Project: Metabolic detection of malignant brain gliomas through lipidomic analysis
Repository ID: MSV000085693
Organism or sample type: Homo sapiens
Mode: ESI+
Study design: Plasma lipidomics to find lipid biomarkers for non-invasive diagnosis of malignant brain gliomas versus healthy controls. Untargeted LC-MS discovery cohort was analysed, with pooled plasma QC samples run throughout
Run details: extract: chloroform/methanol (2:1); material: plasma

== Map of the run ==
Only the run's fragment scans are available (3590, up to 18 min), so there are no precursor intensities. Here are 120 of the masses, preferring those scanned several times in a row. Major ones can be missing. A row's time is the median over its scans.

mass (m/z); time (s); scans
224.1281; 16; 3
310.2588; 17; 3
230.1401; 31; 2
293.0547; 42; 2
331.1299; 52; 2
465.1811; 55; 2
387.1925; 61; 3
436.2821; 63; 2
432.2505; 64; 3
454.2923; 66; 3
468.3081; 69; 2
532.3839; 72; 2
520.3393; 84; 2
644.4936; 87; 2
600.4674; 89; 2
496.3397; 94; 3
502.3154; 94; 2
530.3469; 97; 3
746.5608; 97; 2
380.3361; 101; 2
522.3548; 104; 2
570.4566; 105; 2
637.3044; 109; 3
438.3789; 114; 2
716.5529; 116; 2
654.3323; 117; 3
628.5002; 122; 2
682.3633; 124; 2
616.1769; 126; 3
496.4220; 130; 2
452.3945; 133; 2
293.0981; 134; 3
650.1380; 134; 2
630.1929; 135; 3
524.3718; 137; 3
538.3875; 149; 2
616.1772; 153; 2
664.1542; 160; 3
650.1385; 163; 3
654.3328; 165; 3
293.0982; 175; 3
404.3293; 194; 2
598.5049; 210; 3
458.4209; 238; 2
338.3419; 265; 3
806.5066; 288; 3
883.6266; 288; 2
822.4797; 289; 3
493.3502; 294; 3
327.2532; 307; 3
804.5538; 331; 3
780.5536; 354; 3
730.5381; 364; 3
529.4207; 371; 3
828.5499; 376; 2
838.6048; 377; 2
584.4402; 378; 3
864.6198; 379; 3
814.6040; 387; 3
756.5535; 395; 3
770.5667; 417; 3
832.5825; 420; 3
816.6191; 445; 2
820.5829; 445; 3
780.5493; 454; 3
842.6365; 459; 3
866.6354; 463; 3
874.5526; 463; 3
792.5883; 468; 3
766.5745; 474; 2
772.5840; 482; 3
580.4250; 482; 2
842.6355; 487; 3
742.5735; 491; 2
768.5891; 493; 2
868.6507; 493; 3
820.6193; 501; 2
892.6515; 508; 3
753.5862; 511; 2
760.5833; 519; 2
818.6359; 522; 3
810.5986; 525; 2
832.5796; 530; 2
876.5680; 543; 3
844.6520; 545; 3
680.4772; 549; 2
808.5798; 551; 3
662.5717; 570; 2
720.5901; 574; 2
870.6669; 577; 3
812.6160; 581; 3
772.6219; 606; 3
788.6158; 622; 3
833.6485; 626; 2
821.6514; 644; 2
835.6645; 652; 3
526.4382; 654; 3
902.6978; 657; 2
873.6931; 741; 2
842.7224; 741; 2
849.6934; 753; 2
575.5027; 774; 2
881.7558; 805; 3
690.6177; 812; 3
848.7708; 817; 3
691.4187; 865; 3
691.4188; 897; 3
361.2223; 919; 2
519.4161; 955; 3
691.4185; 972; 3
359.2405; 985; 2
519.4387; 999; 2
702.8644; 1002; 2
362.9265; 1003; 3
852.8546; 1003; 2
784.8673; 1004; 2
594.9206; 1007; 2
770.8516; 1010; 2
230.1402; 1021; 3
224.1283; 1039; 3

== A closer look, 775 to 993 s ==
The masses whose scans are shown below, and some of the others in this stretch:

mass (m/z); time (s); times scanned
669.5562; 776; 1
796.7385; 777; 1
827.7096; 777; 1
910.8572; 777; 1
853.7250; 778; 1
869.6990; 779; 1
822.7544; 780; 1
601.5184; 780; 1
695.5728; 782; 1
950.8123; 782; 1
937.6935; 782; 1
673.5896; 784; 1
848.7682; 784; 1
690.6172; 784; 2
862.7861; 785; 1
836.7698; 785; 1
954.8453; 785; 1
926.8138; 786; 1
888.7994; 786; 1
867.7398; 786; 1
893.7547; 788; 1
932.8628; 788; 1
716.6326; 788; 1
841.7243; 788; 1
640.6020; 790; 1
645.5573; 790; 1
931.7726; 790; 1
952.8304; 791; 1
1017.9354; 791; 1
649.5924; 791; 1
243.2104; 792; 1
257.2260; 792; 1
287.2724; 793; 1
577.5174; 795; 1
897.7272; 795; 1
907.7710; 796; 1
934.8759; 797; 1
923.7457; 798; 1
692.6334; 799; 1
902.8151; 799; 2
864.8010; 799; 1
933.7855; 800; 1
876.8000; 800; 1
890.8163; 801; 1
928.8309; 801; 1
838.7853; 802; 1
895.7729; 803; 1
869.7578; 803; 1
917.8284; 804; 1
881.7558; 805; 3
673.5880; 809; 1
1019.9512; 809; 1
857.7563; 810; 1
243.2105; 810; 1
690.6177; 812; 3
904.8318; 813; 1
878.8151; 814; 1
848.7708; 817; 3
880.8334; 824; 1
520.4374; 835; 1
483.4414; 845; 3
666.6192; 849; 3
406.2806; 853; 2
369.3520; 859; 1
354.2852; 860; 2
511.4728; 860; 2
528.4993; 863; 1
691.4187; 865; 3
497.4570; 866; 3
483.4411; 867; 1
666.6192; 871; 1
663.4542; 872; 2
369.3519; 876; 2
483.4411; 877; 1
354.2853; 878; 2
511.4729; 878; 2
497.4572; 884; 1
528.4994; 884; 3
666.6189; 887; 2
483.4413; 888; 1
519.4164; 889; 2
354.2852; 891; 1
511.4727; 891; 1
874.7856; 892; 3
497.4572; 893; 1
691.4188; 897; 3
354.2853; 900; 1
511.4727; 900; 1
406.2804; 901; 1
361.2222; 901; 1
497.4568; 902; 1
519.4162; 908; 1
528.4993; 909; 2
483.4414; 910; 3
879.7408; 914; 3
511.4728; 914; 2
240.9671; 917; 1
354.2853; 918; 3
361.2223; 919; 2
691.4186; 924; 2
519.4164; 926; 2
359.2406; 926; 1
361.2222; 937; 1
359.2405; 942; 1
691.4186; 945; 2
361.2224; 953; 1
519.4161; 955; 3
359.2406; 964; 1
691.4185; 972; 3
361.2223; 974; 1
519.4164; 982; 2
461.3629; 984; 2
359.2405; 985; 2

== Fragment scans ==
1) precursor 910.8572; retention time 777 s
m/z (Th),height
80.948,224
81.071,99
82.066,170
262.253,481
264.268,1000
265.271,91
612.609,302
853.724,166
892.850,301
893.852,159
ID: Ion formula probably C60H112NO4+.
Fragment ions:
- m/z 81.071 C6H9+
- m/z 82.066 C5H8N+
- m/z 262.253 C18H32N+
- m/z 264.268 C18H34N+
- m/z 612.609 C42H78NO+
- m/z 892.850 C60H110NO3+

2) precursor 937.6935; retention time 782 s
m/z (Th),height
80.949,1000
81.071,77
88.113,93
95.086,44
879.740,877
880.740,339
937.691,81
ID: Fragments with one fitting formula: 88.113 C5H14N+, 81.071 C6H9+. No confident formula. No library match.

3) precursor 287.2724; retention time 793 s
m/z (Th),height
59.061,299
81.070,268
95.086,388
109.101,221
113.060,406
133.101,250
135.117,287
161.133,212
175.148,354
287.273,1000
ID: Ion formula C21H35+; adduct and structure open.
Fragment ions:
- m/z 81.070 C6H9+
- m/z 95.086 C7H11+
- m/z 109.101 C8H13+
- m/z 133.101 C10H13+
- m/z 135.117 C10H15+
- m/z 161.133 C12H17+
- m/z 175.148 C13H19+
- m/z 287.273 C21H35+ (precursor)

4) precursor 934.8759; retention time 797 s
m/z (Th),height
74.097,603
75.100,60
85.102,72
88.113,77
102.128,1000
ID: Fragments with one fitting formula: 102.128 C6H16N+, 88.113 C5H14N+, 85.102 C6H13+, 74.097 C4H12N+. No confident formula. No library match.

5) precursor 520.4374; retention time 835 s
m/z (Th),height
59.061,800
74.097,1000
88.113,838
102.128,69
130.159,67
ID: Fragments with one fitting formula: 130.159 C8H20N+, 102.128 C6H16N+, 88.113 C5H14N+, 74.097 C4H12N+, 59.061 C2H7N2+. No confident formula. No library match.

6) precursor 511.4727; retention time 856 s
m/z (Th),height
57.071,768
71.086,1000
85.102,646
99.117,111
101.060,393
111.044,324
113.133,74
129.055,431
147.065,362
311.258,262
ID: Ion formula C32H63O4+; adduct and structure open. Class: Fatty Acyls.
Fragment ions:
- m/z 57.071 C4H9+
- m/z 71.086 C5H11+
- m/z 85.102 C6H13+
- m/z 99.117 C7H15+
- m/z 101.060 C5H9O2+
- m/z 111.044 C6H7O2+
- m/z 113.133 C8H17+
- m/z 129.055 C6H9O3+
- m/z 147.065 C6H11O4+
- m/z 311.258 C19H35O3+

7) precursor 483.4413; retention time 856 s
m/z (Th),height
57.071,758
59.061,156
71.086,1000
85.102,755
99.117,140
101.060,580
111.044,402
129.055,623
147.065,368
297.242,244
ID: Ion C30H59O4+, likely [M+H]+ of C30H58O4; structure open. Class: Fatty Acyls.
Fragment ions:
- m/z 57.071 C4H9+
- m/z 71.086 C5H11+
- m/z 85.102 C6H13+
- m/z 99.117 C7H15+
- m/z 101.060 C5H9O2+
- m/z 111.044 C6H7O2+
- m/z 129.055 C6H9O3+
- m/z 147.065 C6H11O4+
- m/z 297.242 C18H33O3+
Chance of each structure for C30H58O4 [M+H]+:
- 24% bis(10-methylundecyl) hexanedioate, CC(C)CCCCCCCCCOC(=O)CCCCC(=O)OCCCCCCCCCC(C)C
- 9% didodecyl hexanedioate, CCCCCCCCCCCCOC(=O)CCCCC(=O)OCCCCCCCCCCCC
- 5% bis(2-ethyldecyl) hexanedioate, CCCCCCCCC(CC)COC(=O)CCCCC(=O)OCC(CC)CCCCCCCC
- 4% bis(2-butyloctyl) hexanedioate, CCCCCCC(CCCC)COC(=O)CCCCC(=O)OCC(CCCC)CCCCCC
- 58% none of these

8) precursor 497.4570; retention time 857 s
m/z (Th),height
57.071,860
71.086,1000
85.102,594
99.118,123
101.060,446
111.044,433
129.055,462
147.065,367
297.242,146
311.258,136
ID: Ion formula C31H61O4+; adduct and structure open. Class: Fatty Acyls.
Fragment ions:
- m/z 57.071 C4H9+
- m/z 71.086 C5H11+
- m/z 85.102 C6H13+
- m/z 99.118 C7H15+
- m/z 101.060 C5H9O2+
- m/z 111.044 C6H7O2+
- m/z 129.055 C6H9O3+
- m/z 147.065 C6H11O4+
- m/z 297.242 C18H33O3+
- m/z 311.258 C19H35O3+

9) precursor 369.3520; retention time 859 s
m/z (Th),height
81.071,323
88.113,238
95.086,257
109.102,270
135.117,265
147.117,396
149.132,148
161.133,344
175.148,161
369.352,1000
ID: Ion formula C27H45+; adduct and structure open. Class: Steroids and steroid derivatives. Possibly formed in the source.
Fragment ions:
- m/z 81.071 C6H9+
- m/z 95.086 C7H11+
- m/z 109.102 C8H13+
- m/z 135.117 C10H15+
- m/z 147.117 C11H15+
- m/z 149.132 C11H17+
- m/z 161.133 C12H17+
- m/z 175.148 C13H19+
- m/z 369.352 C27H45+ (precursor)

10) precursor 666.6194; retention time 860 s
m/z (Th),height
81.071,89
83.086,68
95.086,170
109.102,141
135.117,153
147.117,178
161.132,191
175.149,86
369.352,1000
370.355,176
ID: Lipid: CE 18:2 (C45H76O2, [M+NH4]+).
Fragment ions:
- m/z 81.071 C6H9+
- m/z 83.086 C6H11+
- m/z 95.086 C7H11+
- m/z 109.102 C8H13+
- m/z 135.117 C10H15+
- m/z 147.117 C11H15+
- m/z 161.132 C12H17+
- m/z 175.149 C13H19+
- m/z 369.352 C27H45+

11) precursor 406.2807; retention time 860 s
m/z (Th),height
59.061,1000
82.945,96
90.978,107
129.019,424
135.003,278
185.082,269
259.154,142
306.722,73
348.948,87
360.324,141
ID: Fragments with one fitting formula: 59.061 C2H7N2+. No confident formula. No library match.

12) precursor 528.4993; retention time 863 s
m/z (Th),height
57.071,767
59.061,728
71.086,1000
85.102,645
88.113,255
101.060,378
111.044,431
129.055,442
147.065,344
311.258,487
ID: Ion formula C32H66NO4+; adduct and structure open. Class: Fatty Acyls.
Fragment ions:
- m/z 57.071 C4H9+
- m/z 71.086 C5H11+
- m/z 85.102 C6H13+
- m/z 101.060 C5H9O2+
- m/z 111.044 C6H7O2+
- m/z 129.055 C6H9O3+
- m/z 147.065 C6H11O4+

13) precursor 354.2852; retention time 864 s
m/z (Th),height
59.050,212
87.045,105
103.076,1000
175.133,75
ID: Ion C17H40NO6+, likely [M+NH4]+ of C17H36O6; structure open. Class: Organooxygen compounds.
Fragment ions:
- m/z 59.050 C3H7O+
- m/z 87.045 C4H7O2+
- m/z 103.076 C5H11O2+
- m/z 175.133 C9H19O3+
Chance of each structure for C17H36O6 [M+NH4]+:
- 42% CCCCOCCOCCOCOCCOCCOCCCC
- 58% none of these

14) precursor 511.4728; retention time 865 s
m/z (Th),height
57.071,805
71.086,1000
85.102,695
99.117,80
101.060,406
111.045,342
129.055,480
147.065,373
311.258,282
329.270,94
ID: Ion formula C32H63O4+; adduct and structure open. Class: Fatty Acyls.
Fragment ions:
- m/z 57.071 C4H9+
- m/z 71.086 C5H11+
- m/z 85.102 C6H13+
- m/z 99.117 C7H15+
- m/z 101.060 C5H9O2+
- m/z 111.045 C6H7O2+
- m/z 129.055 C6H9O3+
- m/z 147.065 C6H11O4+
- m/z 311.258 C19H35O3+
- m/z 329.270 C19H37O4+

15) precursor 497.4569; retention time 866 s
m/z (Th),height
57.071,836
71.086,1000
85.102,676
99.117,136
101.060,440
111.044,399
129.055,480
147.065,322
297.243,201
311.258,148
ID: Ion formula C31H61O4+; adduct and structure open. Class: Fatty Acyls.
Fragment ions:
- m/z 57.071 C4H9+
- m/z 71.086 C5H11+
- m/z 85.102 C6H13+
- m/z 99.117 C7H15+
- m/z 101.060 C5H9O2+
- m/z 111.044 C6H7O2+
- m/z 129.055 C6H9O3+
- m/z 147.065 C6H11O4+
- m/z 297.243 C18H33O3+
- m/z 311.258 C19H35O3+

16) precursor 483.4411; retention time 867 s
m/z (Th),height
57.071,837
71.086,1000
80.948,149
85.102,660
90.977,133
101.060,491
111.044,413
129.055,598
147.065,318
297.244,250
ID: Ion C30H59O4+, likely [M+H]+ of C30H58O4; structure open. Class: Fatty Acyls.
Fragment ions:
- m/z 57.071 C4H9+
- m/z 71.086 C5H11+
- m/z 85.102 C6H13+
- m/z 101.060 C5H9O2+
- m/z 111.044 C6H7O2+
- m/z 129.055 C6H9O3+
- m/z 147.065 C6H11O4+
- m/z 297.244 C18H33O3+
Chance of each structure for C30H58O4 [M+H]+:
- 24% bis(10-methylundecyl) hexanedioate, CC(C)CCCCCCCCCOC(=O)CCCCC(=O)OCCCCCCCCCC(C)C
- 9% didodecyl hexanedioate, CCCCCCCCCCCCOC(=O)CCCCC(=O)OCCCCCCCCCCCC
- 5% bis(2-ethyldecyl) hexanedioate, CCCCCCCCC(CC)COC(=O)CCCCC(=O)OCC(CC)CCCCCCCC
- 4% bis(2-butyloctyl) hexanedioate, CCCCCCC(CCCC)COC(=O)CCCCC(=O)OCC(CCCC)CCCCCC
- 58% none of these

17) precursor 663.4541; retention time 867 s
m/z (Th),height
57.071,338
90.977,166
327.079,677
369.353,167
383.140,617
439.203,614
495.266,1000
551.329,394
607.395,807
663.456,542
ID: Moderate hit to Tris(2,4-di-tert-butylphenyl)phosphate, O(c1ccc(C(C)(C)C)cc1C(C)(C)C)P(=O)(Oc1ccc(C(C)(C)C)cc1C(C)(C)C)Oc1ccc(C(C)(C)C)cc1C(C)(C)C; C42H63O4P as [M+H]+. The formula is firmer than the structure. Belongs to Organic acids and derivatives / Organic phosphoric acids and derivatives.
Fragment ions:
- m/z 327.079 C18H16O4P+
- m/z 383.140 C22H24O4P+
- m/z 439.203 C26H32O4P+
- m/z 495.266 C30H40O4P+
- m/z 551.329 C34H48O4P+
- m/z 607.395 C38H56O4P+
- m/z 663.456 C42H64O4P+ (precursor)

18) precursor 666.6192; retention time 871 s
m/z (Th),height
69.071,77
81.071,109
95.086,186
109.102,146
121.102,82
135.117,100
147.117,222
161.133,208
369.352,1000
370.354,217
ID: cholesteryl ester; CE 18:2; C45H76O2; [M+NH4]+.
Fragment ions:
- m/z 69.071 C5H9+
- m/z 81.071 C6H9+
- m/z 95.086 C7H11+
- m/z 109.102 C8H13+
- m/z 121.102 C9H13+
- m/z 135.117 C10H15+
- m/z 147.117 C11H15+
- m/z 161.133 C12H17+
- m/z 369.352 C27H45+

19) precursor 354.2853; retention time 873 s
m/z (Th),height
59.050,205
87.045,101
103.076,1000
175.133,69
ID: Ion C17H40NO6+, likely [M+NH4]+ of C17H36O6; structure open. Class: Organooxygen compounds.
Fragment ions:
- m/z 59.050 C3H7O+
- m/z 87.045 C4H7O2+
- m/z 103.076 C5H11O2+
- m/z 175.133 C9H19O3+
Chance of each structure for C17H36O6 [M+NH4]+:
- 42% CCCCOCCOCCOCOCCOCCOCCCC
- 58% none of these

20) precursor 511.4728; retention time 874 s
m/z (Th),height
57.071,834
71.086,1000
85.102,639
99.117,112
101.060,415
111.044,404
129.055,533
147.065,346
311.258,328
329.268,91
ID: Ion formula C32H63O4+; adduct and structure open. Class: Fatty Acyls.
Fragment ions:
- m/z 57.071 C4H9+
- m/z 71.086 C5H11+
- m/z 85.102 C6H13+
- m/z 99.117 C7H15+
- m/z 101.060 C5H9O2+
- m/z 111.044 C6H7O2+
- m/z 129.055 C6H9O3+
- m/z 147.065 C6H11O4+
- m/z 311.258 C19H35O3+
- m/z 329.268 C19H37O4+

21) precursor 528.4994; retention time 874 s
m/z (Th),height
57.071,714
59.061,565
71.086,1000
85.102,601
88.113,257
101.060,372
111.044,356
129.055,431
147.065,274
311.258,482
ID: Ion formula C32H66NO4+; adduct and structure open. Class: Fatty Acyls.
Fragment ions:
- m/z 57.071 C4H9+
- m/z 71.086 C5H11+
- m/z 85.102 C6H13+
- m/z 101.060 C5H9O2+
- m/z 111.044 C6H7O2+
- m/z 129.055 C6H9O3+
- m/z 147.065 C6H11O4+

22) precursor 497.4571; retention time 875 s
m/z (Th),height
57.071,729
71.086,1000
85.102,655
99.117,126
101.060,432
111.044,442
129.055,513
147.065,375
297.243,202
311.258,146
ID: Ion formula C31H61O4+; adduct and structure open. Class: Fatty Acyls.
Fragment ions:
- m/z 57.071 C4H9+
- m/z 71.086 C5H11+
- m/z 85.102 C6H13+
- m/z 99.117 C7H15+
- m/z 101.060 C5H9O2+
- m/z 111.044 C6H7O2+
- m/z 129.055 C6H9O3+
- m/z 147.065 C6H11O4+
- m/z 297.243 C18H33O3+
- m/z 311.258 C19H35O3+

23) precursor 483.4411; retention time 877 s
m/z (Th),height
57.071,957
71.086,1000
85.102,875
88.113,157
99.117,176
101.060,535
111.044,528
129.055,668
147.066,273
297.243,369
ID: Ion C30H59O4+, likely [M+H]+ of C30H58O4; structure open. Class: Fatty Acyls.
Fragment ions:
- m/z 57.071 C4H9+
- m/z 71.086 C5H11+
- m/z 85.102 C6H13+
- m/z 99.117 C7H15+
- m/z 101.060 C5H9O2+
- m/z 111.044 C6H7O2+
- m/z 129.055 C6H9O3+
- m/z 147.066 C6H11O4+
- m/z 297.243 C18H33O3+
Chance of each structure for C30H58O4 [M+H]+:
- 24% bis(10-methylundecyl) hexanedioate, CC(C)CCCCCCCCCOC(=O)CCCCC(=O)OCCCCCCCCCC(C)C
- 9% didodecyl hexanedioate, CCCCCCCCCCCCOC(=O)CCCCC(=O)OCCCCCCCCCCCC
- 5% bis(2-ethyldecyl) hexanedioate, CCCCCCCCC(CC)COC(=O)CCCCC(=O)OCC(CC)CCCCCCCC
- 4% bis(2-butyloctyl) hexanedioate, CCCCCCC(CCCC)COC(=O)CCCCC(=O)OCC(CCCC)CCCCCC
- 58% none of these

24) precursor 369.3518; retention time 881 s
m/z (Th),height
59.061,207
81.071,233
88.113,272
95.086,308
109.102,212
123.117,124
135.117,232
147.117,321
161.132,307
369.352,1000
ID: Ion formula probably C27H45+. Class: Steroids and steroid derivatives. Possibly formed in the source.
Fragment ions:
- m/z 81.071 C6H9+
- m/z 95.086 C7H11+
- m/z 109.102 C8H13+
- m/z 123.117 C9H15+
- m/z 135.117 C10H15+
- m/z 147.117 C11H15+
- m/z 161.132 C12H17+
- m/z 369.352 C27H45+ (precursor)

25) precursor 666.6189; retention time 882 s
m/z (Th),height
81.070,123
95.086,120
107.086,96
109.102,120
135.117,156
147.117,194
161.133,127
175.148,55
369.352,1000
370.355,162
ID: [M+NH4]+ of CE 18:2, C45H76O2 (rule-based lipid annotation). The chain is known only by its carbons and double bonds.
Fragment ions:
- m/z 81.070 C6H9+
- m/z 95.086 C7H11+
- m/z 107.086 C8H11+
- m/z 109.102 C8H13+
- m/z 135.117 C10H15+
- m/z 147.117 C11H15+
- m/z 161.133 C12H17+
- m/z 369.352 C27H45+

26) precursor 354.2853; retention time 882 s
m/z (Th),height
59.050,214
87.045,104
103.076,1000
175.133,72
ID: Ion C17H40NO6+, likely [M+NH4]+ of C17H36O6; structure open. Class: Organooxygen compounds.
Fragment ions:
- m/z 59.050 C3H7O+
- m/z 87.045 C4H7O2+
- m/z 103.076 C5H11O2+
- m/z 175.133 C9H19O3+
Chance of each structure for C17H36O6 [M+NH4]+:
- 42% CCCCOCCOCCOCOCCOCCOCCCC
- 58% none of these

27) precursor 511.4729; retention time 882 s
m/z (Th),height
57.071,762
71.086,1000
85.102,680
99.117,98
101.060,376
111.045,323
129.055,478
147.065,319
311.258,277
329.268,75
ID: Ion formula C32H63O4+; adduct and structure open. Class: Fatty Acyls.
Fragment ions:
- m/z 57.071 C4H9+
- m/z 71.086 C5H11+
- m/z 85.102 C6H13+
- m/z 99.117 C7H15+
- m/z 101.060 C5H9O2+
- m/z 111.045 C6H7O2+
- m/z 129.055 C6H9O3+
- m/z 147.065 C6H11O4+
- m/z 311.258 C19H35O3+

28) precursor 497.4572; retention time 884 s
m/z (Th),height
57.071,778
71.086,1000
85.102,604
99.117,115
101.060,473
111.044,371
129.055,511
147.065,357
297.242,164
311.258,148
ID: Ion formula C31H61O4+; adduct and structure open. Class: Fatty Acyls.
Fragment ions:
- m/z 57.071 C4H9+
- m/z 71.086 C5H11+
- m/z 85.102 C6H13+
- m/z 99.117 C7H15+
- m/z 101.060 C5H9O2+
- m/z 111.044 C6H7O2+
- m/z 129.055 C6H9O3+
- m/z 147.065 C6H11O4+
- m/z 297.242 C18H33O3+
- m/z 311.258 C19H35O3+

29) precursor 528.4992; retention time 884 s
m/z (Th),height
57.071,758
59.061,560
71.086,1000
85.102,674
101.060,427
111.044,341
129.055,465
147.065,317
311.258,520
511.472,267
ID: Ion formula C32H66NO4+; adduct and structure open. Class: Fatty Acyls.
Fragment ions:
- m/z 57.071 C4H9+
- m/z 71.086 C5H11+
- m/z 85.102 C6H13+
- m/z 101.060 C5H9O2+
- m/z 111.044 C6H7O2+
- m/z 129.055 C6H9O3+
- m/z 147.065 C6H11O4+
- m/z 511.472 C32H63O4+

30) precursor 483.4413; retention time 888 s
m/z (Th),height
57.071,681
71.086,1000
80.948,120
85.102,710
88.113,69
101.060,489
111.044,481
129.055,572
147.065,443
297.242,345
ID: Ion C30H59O4+, likely [M+H]+ of C30H58O4; structure open. Class: Fatty Acyls.
Fragment ions:
- m/z 57.071 C4H9+
- m/z 71.086 C5H11+
- m/z 85.102 C6H13+
- m/z 101.060 C5H9O2+
- m/z 111.044 C6H7O2+
- m/z 129.055 C6H9O3+
- m/z 147.065 C6H11O4+
- m/z 297.242 C18H33O3+
Chance of each structure for C30H58O4 [M+H]+:
- 24% bis(10-methylundecyl) hexanedioate, CC(C)CCCCCCCCCOC(=O)CCCCC(=O)OCCCCCCCCCC(C)C
- 9% didodecyl hexanedioate, CCCCCCCCCCCCOC(=O)CCCCC(=O)OCCCCCCCCCCCC
- 5% bis(2-ethyldecyl) hexanedioate, CCCCCCCCC(CC)COC(=O)CCCCC(=O)OCC(CC)CCCCCCCC
- 4% bis(2-butyloctyl) hexanedioate, CCCCCCC(CCCC)COC(=O)CCCCC(=O)OCC(CCCC)CCCCCC
- 58% none of these

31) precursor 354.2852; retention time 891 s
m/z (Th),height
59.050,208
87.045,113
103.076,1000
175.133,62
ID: Ion C17H40NO6+, likely [M+NH4]+ of C17H36O6; structure open. Class: Organooxygen compounds.
Fragment ions:
- m/z 59.050 C3H7O+
- m/z 87.045 C4H7O2+
- m/z 103.076 C5H11O2+
- m/z 175.133 C9H19O3+
Chance of each structure for C17H36O6 [M+NH4]+:
- 42% CCCCOCCOCCOCOCCOCCOCCCC
- 58% none of these

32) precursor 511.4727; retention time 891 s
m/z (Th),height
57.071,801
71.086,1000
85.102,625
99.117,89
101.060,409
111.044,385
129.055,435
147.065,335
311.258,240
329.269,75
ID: Ion formula C32H63O4+; adduct and structure open. Class: Fatty Acyls.
Fragment ions:
- m/z 57.071 C4H9+
- m/z 71.086 C5H11+
- m/z 85.102 C6H13+
- m/z 99.117 C7H15+
- m/z 101.060 C5H9O2+
- m/z 111.044 C6H7O2+
- m/z 129.055 C6H9O3+
- m/z 147.065 C6H11O4+
- m/z 311.258 C19H35O3+
- m/z 329.269 C19H37O4+

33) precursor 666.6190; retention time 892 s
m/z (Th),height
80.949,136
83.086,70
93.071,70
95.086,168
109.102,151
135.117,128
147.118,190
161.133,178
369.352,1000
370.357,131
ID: Lipid: CE 18:2 (C45H76O2, [M+NH4]+).
Fragment ions:
- m/z 83.086 C6H11+
- m/z 93.071 C7H9+
- m/z 95.086 C7H11+
- m/z 109.102 C8H13+
- m/z 135.117 C10H15+
- m/z 147.118 C11H15+
- m/z 161.133 C12H17+
- m/z 369.352 C27H45+

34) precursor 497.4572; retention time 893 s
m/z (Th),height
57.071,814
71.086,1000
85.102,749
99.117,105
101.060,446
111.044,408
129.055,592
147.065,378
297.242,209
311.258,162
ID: Ion formula C31H61O4+; adduct and structure open. Class: Fatty Acyls.
Fragment ions:
- m/z 57.071 C4H9+
- m/z 71.086 C5H11+
- m/z 85.102 C6H13+
- m/z 99.117 C7H15+
- m/z 101.060 C5H9O2+
- m/z 111.044 C6H7O2+
- m/z 129.055 C6H9O3+
- m/z 147.065 C6H11O4+
- m/z 297.242 C18H33O3+
- m/z 311.258 C19H35O3+

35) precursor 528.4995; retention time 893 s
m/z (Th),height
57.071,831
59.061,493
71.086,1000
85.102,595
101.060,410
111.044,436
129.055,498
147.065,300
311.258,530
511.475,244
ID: Ion formula C32H66NO4+; adduct and structure open. Class: Fatty Acyls.
Fragment ions:
- m/z 57.071 C4H9+
- m/z 71.086 C5H11+
- m/z 85.102 C6H13+
- m/z 101.060 C5H9O2+
- m/z 111.044 C6H7O2+
- m/z 129.055 C6H9O3+
- m/z 147.065 C6H11O4+
- m/z 511.475 C32H63O4+

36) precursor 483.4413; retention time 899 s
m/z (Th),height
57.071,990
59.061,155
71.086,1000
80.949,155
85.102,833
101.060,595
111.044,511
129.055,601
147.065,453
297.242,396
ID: Ion C30H59O4+, likely [M+H]+ of C30H58O4; structure open. Class: Fatty Acyls.
Fragment ions:
- m/z 57.071 C4H9+
- m/z 71.086 C5H11+
- m/z 85.102 C6H13+
- m/z 101.060 C5H9O2+
- m/z 111.044 C6H7O2+
- m/z 129.055 C6H9O3+
- m/z 147.065 C6H11O4+
- m/z 297.242 C18H33O3+
Chance of each structure for C30H58O4 [M+H]+:
- 24% bis(10-methylundecyl) hexanedioate, CC(C)CCCCCCCCCOC(=O)CCCCC(=O)OCCCCCCCCCC(C)C
- 9% didodecyl hexanedioate, CCCCCCCCCCCCOC(=O)CCCCC(=O)OCCCCCCCCCCCC
- 5% bis(2-ethyldecyl) hexanedioate, CCCCCCCCC(CC)COC(=O)CCCCC(=O)OCC(CC)CCCCCCCC
- 4% bis(2-butyloctyl) hexanedioate, CCCCCCC(CCCC)COC(=O)CCCCC(=O)OCC(CCCC)CCCCCC
- 58% none of these

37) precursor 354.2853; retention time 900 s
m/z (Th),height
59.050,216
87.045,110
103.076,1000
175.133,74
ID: Ion C17H40NO6+, likely [M+NH4]+ of C17H36O6; structure open. Class: Organooxygen compounds.
Fragment ions:
- m/z 59.050 C3H7O+
- m/z 87.045 C4H7O2+
- m/z 103.076 C5H11O2+
- m/z 175.133 C9H19O3+
Chance of each structure for C17H36O6 [M+NH4]+:
- 42% CCCCOCCOCCOCOCCOCCOCCCC
- 58% none of these

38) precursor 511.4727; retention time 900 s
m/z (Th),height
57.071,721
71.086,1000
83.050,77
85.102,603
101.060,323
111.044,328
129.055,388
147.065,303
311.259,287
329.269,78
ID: Ion formula C32H63O4+; adduct and structure open. Class: Fatty Acyls.
Fragment ions:
- m/z 57.071 C4H9+
- m/z 71.086 C5H11+
- m/z 83.050 C5H7O+
- m/z 85.102 C6H13+
- m/z 101.060 C5H9O2+
- m/z 111.044 C6H7O2+
- m/z 129.055 C6H9O3+
- m/z 147.065 C6H11O4+
- m/z 311.259 C19H35O3+
- m/z 329.269 C19H37O4+

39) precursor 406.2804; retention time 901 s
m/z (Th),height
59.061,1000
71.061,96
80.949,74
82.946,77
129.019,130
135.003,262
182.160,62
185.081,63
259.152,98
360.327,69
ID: Fragments with one fitting formula: 71.061 C3H7N2+, 59.061 C2H7N2+. No confident formula. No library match.

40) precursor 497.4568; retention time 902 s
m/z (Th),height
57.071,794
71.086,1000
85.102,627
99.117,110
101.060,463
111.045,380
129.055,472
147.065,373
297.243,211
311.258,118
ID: Ion formula C31H61O4+; adduct and structure open. Class: Fatty Acyls.
Fragment ions:
- m/z 57.071 C4H9+
- m/z 71.086 C5H11+
- m/z 85.102 C6H13+
- m/z 99.117 C7H15+
- m/z 101.060 C5H9O2+
- m/z 111.045 C6H7O2+
- m/z 129.055 C6H9O3+
- m/z 147.065 C6H11O4+
- m/z 297.243 C18H33O3+
- m/z 311.258 C19H35O3+

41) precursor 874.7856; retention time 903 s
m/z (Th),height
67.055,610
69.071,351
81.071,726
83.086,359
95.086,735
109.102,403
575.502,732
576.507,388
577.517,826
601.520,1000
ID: Ion formula C55H104NO6+; adduct and structure open. Class: Glycerolipids.
Fragment ions:
- m/z 67.055 C5H7+
- m/z 69.071 C5H9+
- m/z 81.071 C6H9+
- m/z 83.086 C6H11+
- m/z 95.086 C7H11+
- m/z 109.102 C8H13+
- m/z 575.502 C37H67O4+
- m/z 601.520 C39H69O4+

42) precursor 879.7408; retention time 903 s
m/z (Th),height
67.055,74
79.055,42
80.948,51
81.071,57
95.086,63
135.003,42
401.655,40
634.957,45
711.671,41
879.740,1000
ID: Ion formula probably C55H100NaO6+.
Fragment ions:
- m/z 67.055 C5H7+
- m/z 79.055 C6H7+
- m/z 81.071 C6H9+
- m/z 95.086 C7H11+
- m/z 711.671 C48H87O3+
- m/z 879.740 C55H100NaO6+ (precursor)

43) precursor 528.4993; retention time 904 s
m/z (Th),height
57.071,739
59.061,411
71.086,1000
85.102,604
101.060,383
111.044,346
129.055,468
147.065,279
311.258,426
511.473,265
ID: Ion formula C32H66NO4+; adduct and structure open. Class: Fatty Acyls.
Fragment ions:
- m/z 57.071 C4H9+
- m/z 71.086 C5H11+
- m/z 85.102 C6H13+
- m/z 101.060 C5H9O2+
- m/z 111.044 C6H7O2+
- m/z 129.055 C6H9O3+
- m/z 147.065 C6H11O4+
- m/z 511.473 C32H63O4+

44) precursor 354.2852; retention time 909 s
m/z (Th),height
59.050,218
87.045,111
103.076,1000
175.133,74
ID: Ion C17H40NO6+, likely [M+NH4]+ of C17H36O6; structure open. Class: Organooxygen compounds.
Fragment ions:
- m/z 59.050 C3H7O+
- m/z 87.045 C4H7O2+
- m/z 103.076 C5H11O2+
- m/z 175.133 C9H19O3+
Chance of each structure for C17H36O6 [M+NH4]+:
- 42% CCCCOCCOCCOCOCCOCCOCCCC
- 58% none of these

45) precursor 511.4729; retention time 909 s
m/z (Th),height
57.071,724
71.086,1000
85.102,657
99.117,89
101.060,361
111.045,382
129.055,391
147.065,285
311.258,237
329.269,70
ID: Ion formula C32H63O4+; adduct and structure open. Class: Fatty Acyls.
Fragment ions:
- m/z 57.071 C4H9+
- m/z 71.086 C5H11+
- m/z 85.102 C6H13+
- m/z 99.117 C7H15+
- m/z 101.060 C5H9O2+
- m/z 111.045 C6H7O2+
- m/z 129.055 C6H9O3+
- m/z 147.065 C6H11O4+
- m/z 311.258 C19H35O3+
- m/z 329.269 C19H37O4+

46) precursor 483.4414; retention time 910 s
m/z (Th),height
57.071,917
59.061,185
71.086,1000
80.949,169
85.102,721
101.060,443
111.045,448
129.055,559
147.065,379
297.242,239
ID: Ion C30H59O4+, likely [M+H]+ of C30H58O4; structure open. Class: Fatty Acyls.
Fragment ions:
- m/z 57.071 C4H9+
- m/z 71.086 C5H11+
- m/z 85.102 C6H13+
- m/z 101.060 C5H9O2+
- m/z 111.045 C6H7O2+
- m/z 129.055 C6H9O3+
- m/z 147.065 C6H11O4+
- m/z 297.242 C18H33O3+
Chance of each structure for C30H58O4 [M+H]+:
- 24% bis(10-methylundecyl) hexanedioate, CC(C)CCCCCCCCCOC(=O)CCCCC(=O)OCCCCCCCCCC(C)C
- 9% didodecyl hexanedioate, CCCCCCCCCCCCOC(=O)CCCCC(=O)OCCCCCCCCCCCC
- 5% bis(2-ethyldecyl) hexanedioate, CCCCCCCCC(CC)COC(=O)CCCCC(=O)OCC(CC)CCCCCCCC
- 4% bis(2-butyloctyl) hexanedioate, CCCCCCC(CCCC)COC(=O)CCCCC(=O)OCC(CCCC)CCCCCC
- 58% none of these

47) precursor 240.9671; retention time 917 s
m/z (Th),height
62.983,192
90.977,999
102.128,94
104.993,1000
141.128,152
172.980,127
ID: Likely salt cluster ion: C4H5O6Na4+.

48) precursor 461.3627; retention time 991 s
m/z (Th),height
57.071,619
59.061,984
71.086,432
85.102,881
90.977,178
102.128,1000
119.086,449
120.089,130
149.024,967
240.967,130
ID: Ion C29H49O4+, likely [M+H]+ of C29H48O4; structure open.
Fragment ions:
- m/z 57.071 C4H9+
- m/z 71.086 C5H11+
- m/z 85.102 C6H13+
- m/z 119.086 C9H11+
- m/z 149.024 C8H5O3+

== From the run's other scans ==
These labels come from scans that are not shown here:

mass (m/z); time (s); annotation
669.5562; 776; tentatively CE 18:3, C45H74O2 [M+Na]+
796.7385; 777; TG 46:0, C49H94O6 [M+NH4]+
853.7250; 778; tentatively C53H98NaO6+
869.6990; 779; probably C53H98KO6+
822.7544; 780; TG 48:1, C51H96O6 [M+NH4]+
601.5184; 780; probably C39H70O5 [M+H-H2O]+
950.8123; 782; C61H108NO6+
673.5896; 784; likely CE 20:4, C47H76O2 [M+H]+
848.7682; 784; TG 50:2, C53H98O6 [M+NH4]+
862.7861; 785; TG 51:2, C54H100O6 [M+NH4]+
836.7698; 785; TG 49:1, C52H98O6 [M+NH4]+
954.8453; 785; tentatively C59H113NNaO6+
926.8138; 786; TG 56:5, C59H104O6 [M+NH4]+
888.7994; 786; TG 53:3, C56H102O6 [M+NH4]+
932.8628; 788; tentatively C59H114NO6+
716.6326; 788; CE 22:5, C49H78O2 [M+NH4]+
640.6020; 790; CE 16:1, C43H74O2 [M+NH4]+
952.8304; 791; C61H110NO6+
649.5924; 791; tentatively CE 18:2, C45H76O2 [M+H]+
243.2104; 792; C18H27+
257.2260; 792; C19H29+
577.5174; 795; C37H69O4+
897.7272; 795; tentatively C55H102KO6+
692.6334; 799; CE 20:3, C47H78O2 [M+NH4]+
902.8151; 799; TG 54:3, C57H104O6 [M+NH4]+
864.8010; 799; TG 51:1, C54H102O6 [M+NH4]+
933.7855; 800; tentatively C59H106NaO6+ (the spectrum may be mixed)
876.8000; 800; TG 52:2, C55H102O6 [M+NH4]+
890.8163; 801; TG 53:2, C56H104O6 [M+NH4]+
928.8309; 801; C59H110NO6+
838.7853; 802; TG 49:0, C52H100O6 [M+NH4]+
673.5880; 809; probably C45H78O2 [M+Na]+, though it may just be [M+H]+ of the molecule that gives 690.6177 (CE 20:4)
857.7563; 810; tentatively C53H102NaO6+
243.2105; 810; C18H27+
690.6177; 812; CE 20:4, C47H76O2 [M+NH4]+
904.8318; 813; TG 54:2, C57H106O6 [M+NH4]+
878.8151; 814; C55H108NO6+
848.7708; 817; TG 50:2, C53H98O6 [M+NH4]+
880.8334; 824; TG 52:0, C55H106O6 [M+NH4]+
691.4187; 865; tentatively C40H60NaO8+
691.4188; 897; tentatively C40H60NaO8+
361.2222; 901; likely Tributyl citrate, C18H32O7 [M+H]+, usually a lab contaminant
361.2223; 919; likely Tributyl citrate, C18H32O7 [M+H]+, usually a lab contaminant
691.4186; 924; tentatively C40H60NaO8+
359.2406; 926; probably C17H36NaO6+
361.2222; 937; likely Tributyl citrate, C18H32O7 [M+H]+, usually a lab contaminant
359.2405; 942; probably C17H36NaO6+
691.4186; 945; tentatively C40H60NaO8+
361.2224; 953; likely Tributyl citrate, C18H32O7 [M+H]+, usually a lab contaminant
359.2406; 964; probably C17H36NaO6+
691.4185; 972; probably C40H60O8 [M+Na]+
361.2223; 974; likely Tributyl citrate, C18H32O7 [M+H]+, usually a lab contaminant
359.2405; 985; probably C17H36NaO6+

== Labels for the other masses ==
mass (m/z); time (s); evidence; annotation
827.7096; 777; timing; probably [M+Na]+ of the molecule that gives 822.7544 (TG 48:1)
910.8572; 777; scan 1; tentatively C60H112NO4+
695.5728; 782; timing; probably [M+Na]+ of the molecule that gives 673.5896 (likely CE 20:4)
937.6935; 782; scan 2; unassigned
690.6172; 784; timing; probably [M+NH4]+ of the molecule that gives 673.5896 (likely CE 20:4)
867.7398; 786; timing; probably [M+Na]+ of the molecule that gives 862.7861 (TG 51:2)
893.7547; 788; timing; probably [M+Na]+ of the molecule that gives 888.7994 (TG 53:3)
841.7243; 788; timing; probably [M+Na]+ of the molecule that gives 836.7698 (TG 49:1)
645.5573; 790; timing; probably [M+Na]+ of the molecule that gives 640.6020 (CE 16:1)
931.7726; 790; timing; probably [M+Na]+ of the molecule that gives 926.8138 (TG 56:5)
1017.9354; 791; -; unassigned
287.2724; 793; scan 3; C21H35+
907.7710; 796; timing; probably [M+Na]+ of the molecule that gives 902.8151 (TG 54:3)
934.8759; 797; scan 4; unassigned
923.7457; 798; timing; probably [M+K]+ of the molecule that gives 902.8151 (TG 54:3)
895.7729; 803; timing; probably [M+Na]+ of the molecule that gives 890.8163 (TG 53:2)
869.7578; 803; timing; probably [M+Na]+ of the molecule that gives 864.8010 (TG 51:1)
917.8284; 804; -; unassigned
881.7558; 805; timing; probably [M+Na]+ of the molecule that gives 876.8000 (TG 52:2)
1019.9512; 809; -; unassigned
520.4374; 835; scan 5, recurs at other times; unassigned (perhaps background, or a peak's tail)
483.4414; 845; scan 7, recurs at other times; probably C30H58O4 [M+H]+ (perhaps background, or a peak's tail)
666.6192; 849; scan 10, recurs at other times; CE 18:2, C45H76O2 [M+NH4]+ (perhaps background, or a peak's tail)
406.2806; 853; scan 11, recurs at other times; unassigned (perhaps background, or a peak's tail)
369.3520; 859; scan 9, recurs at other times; C27H45+ (perhaps background, or a peak's tail)
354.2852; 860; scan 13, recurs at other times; probably C17H36O6 [M+NH4]+ (perhaps background, or a peak's tail)
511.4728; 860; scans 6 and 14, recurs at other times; C32H63O4+ (perhaps background, or a peak's tail)
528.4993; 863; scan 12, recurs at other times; C32H66NO4+ (perhaps background, or a peak's tail)
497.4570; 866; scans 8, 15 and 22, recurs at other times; C31H61O4+ (perhaps background, or a peak's tail)
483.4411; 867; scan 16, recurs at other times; probably C30H58O4 [M+H]+ (perhaps background, or a peak's tail)
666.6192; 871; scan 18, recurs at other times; CE 18:2, C45H76O2 [M+NH4]+ (perhaps background, or a peak's tail)
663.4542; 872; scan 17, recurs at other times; tentatively Tris(2,4-di-tert-butylphenyl)phosphate or an isomer, C42H63O4P [M+H]+, usually a lab contaminant (perhaps background, or a peak's tail)
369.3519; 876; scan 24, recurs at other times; tentatively C27H45+ (perhaps background, or a peak's tail)
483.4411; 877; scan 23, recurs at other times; probably C30H58O4 [M+H]+ (perhaps background, or a peak's tail)
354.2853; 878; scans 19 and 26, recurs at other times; probably C17H36O6 [M+NH4]+ (perhaps background, or a peak's tail)
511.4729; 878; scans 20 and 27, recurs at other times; C32H63O4+ (perhaps background, or a peak's tail)
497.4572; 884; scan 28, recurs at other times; C31H61O4+ (perhaps background, or a peak's tail)
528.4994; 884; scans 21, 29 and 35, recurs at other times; C32H66NO4+ (perhaps background, or a peak's tail)
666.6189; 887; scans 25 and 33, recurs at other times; CE 18:2, C45H76O2 [M+NH4]+ (perhaps background, or a peak's tail)
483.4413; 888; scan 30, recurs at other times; probably C30H58O4 [M+H]+ (perhaps background, or a peak's tail)
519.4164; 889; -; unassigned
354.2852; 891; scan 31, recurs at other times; probably C17H36O6 [M+NH4]+ (perhaps background, or a peak's tail)
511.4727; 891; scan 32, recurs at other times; C32H63O4+ (perhaps background, or a peak's tail)
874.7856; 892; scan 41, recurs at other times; C55H104NO6+ (perhaps background, or a peak's tail)
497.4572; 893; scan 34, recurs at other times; C31H61O4+ (perhaps background, or a peak's tail)
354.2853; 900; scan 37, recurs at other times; probably C17H36O6 [M+NH4]+ (perhaps background, or a peak's tail)
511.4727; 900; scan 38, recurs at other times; C32H63O4+ (perhaps background, or a peak's tail)
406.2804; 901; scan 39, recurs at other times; unassigned (perhaps background, or a peak's tail)
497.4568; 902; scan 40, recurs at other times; C31H61O4+ (perhaps background, or a peak's tail)
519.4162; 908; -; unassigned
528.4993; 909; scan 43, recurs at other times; C32H66NO4+ (perhaps background, or a peak's tail)
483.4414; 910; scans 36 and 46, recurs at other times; probably C30H58O4 [M+H]+ (perhaps background, or a peak's tail)
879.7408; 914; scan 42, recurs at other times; tentatively C55H100NaO6+ (perhaps background, or a peak's tail)
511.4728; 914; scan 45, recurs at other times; C32H63O4+ (perhaps background, or a peak's tail)
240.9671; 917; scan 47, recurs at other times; probably a salt cluster ion (perhaps background, or a peak's tail)
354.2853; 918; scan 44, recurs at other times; probably C17H36O6 [M+NH4]+ (perhaps background, or a peak's tail)
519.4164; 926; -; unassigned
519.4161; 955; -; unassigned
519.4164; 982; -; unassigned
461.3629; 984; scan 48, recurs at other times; probably C29H48O4 [M+H]+ (perhaps background, or a peak's tail)

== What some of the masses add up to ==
- At 780 s, 2 masses probably come from one molecule, TG 48:1 (C51H96O6): 822.7544 [M+NH4]+ and 827.7096 [M+Na]+.
- At 784 s, 3 masses probably come from one molecule, likely CE 20:4 (C47H76O2): 673.5896 [M+H]+, 695.5728 [M+Na]+ and 690.6172 [M+NH4]+.
- At 785 s, 2 masses probably come from one molecule, TG 51:2 (C54H100O6): 862.7861 [M+NH4]+ and 867.7398 [M+Na]+.
- At 785 s, 2 masses probably come from one molecule, TG 49:1 (C52H98O6): 836.7698 [M+NH4]+ and 841.7243 [M+Na]+.
- At 786 s, 2 masses probably come from one molecule, TG 56:5 (C59H104O6): 926.8138 [M+NH4]+ and 931.7726 [M+Na]+.
- At 786 s, 2 masses probably come from one molecule, TG 53:3 (C56H102O6): 888.7994 [M+NH4]+ and 893.7547 [M+Na]+.
- At 790 s, 2 masses probably come from one molecule, CE 16:1 (C43H74O2): 640.6020 [M+NH4]+ and 645.5573 [M+Na]+.
- At 799 s, 3 masses probably come from one molecule, TG 54:3 (C57H104O6): 902.8151 [M+NH4]+, 907.7710 [M+Na]+ and 923.7457 [M+K]+.
- At 799 s, 2 masses probably come from one molecule, TG 51:1 (C54H102O6): 864.8010 [M+NH4]+ and 869.7578 [M+Na]+.
- At 800 s, 2 masses probably come from one molecule, TG 52:2 (C55H102O6): 876.8000 [M+NH4]+ and 881.7558 [M+Na]+.
- At 801 s, 2 masses probably come from one molecule, TG 53:2 (C56H104O6): 890.8163 [M+NH4]+ and 895.7729 [M+Na]+.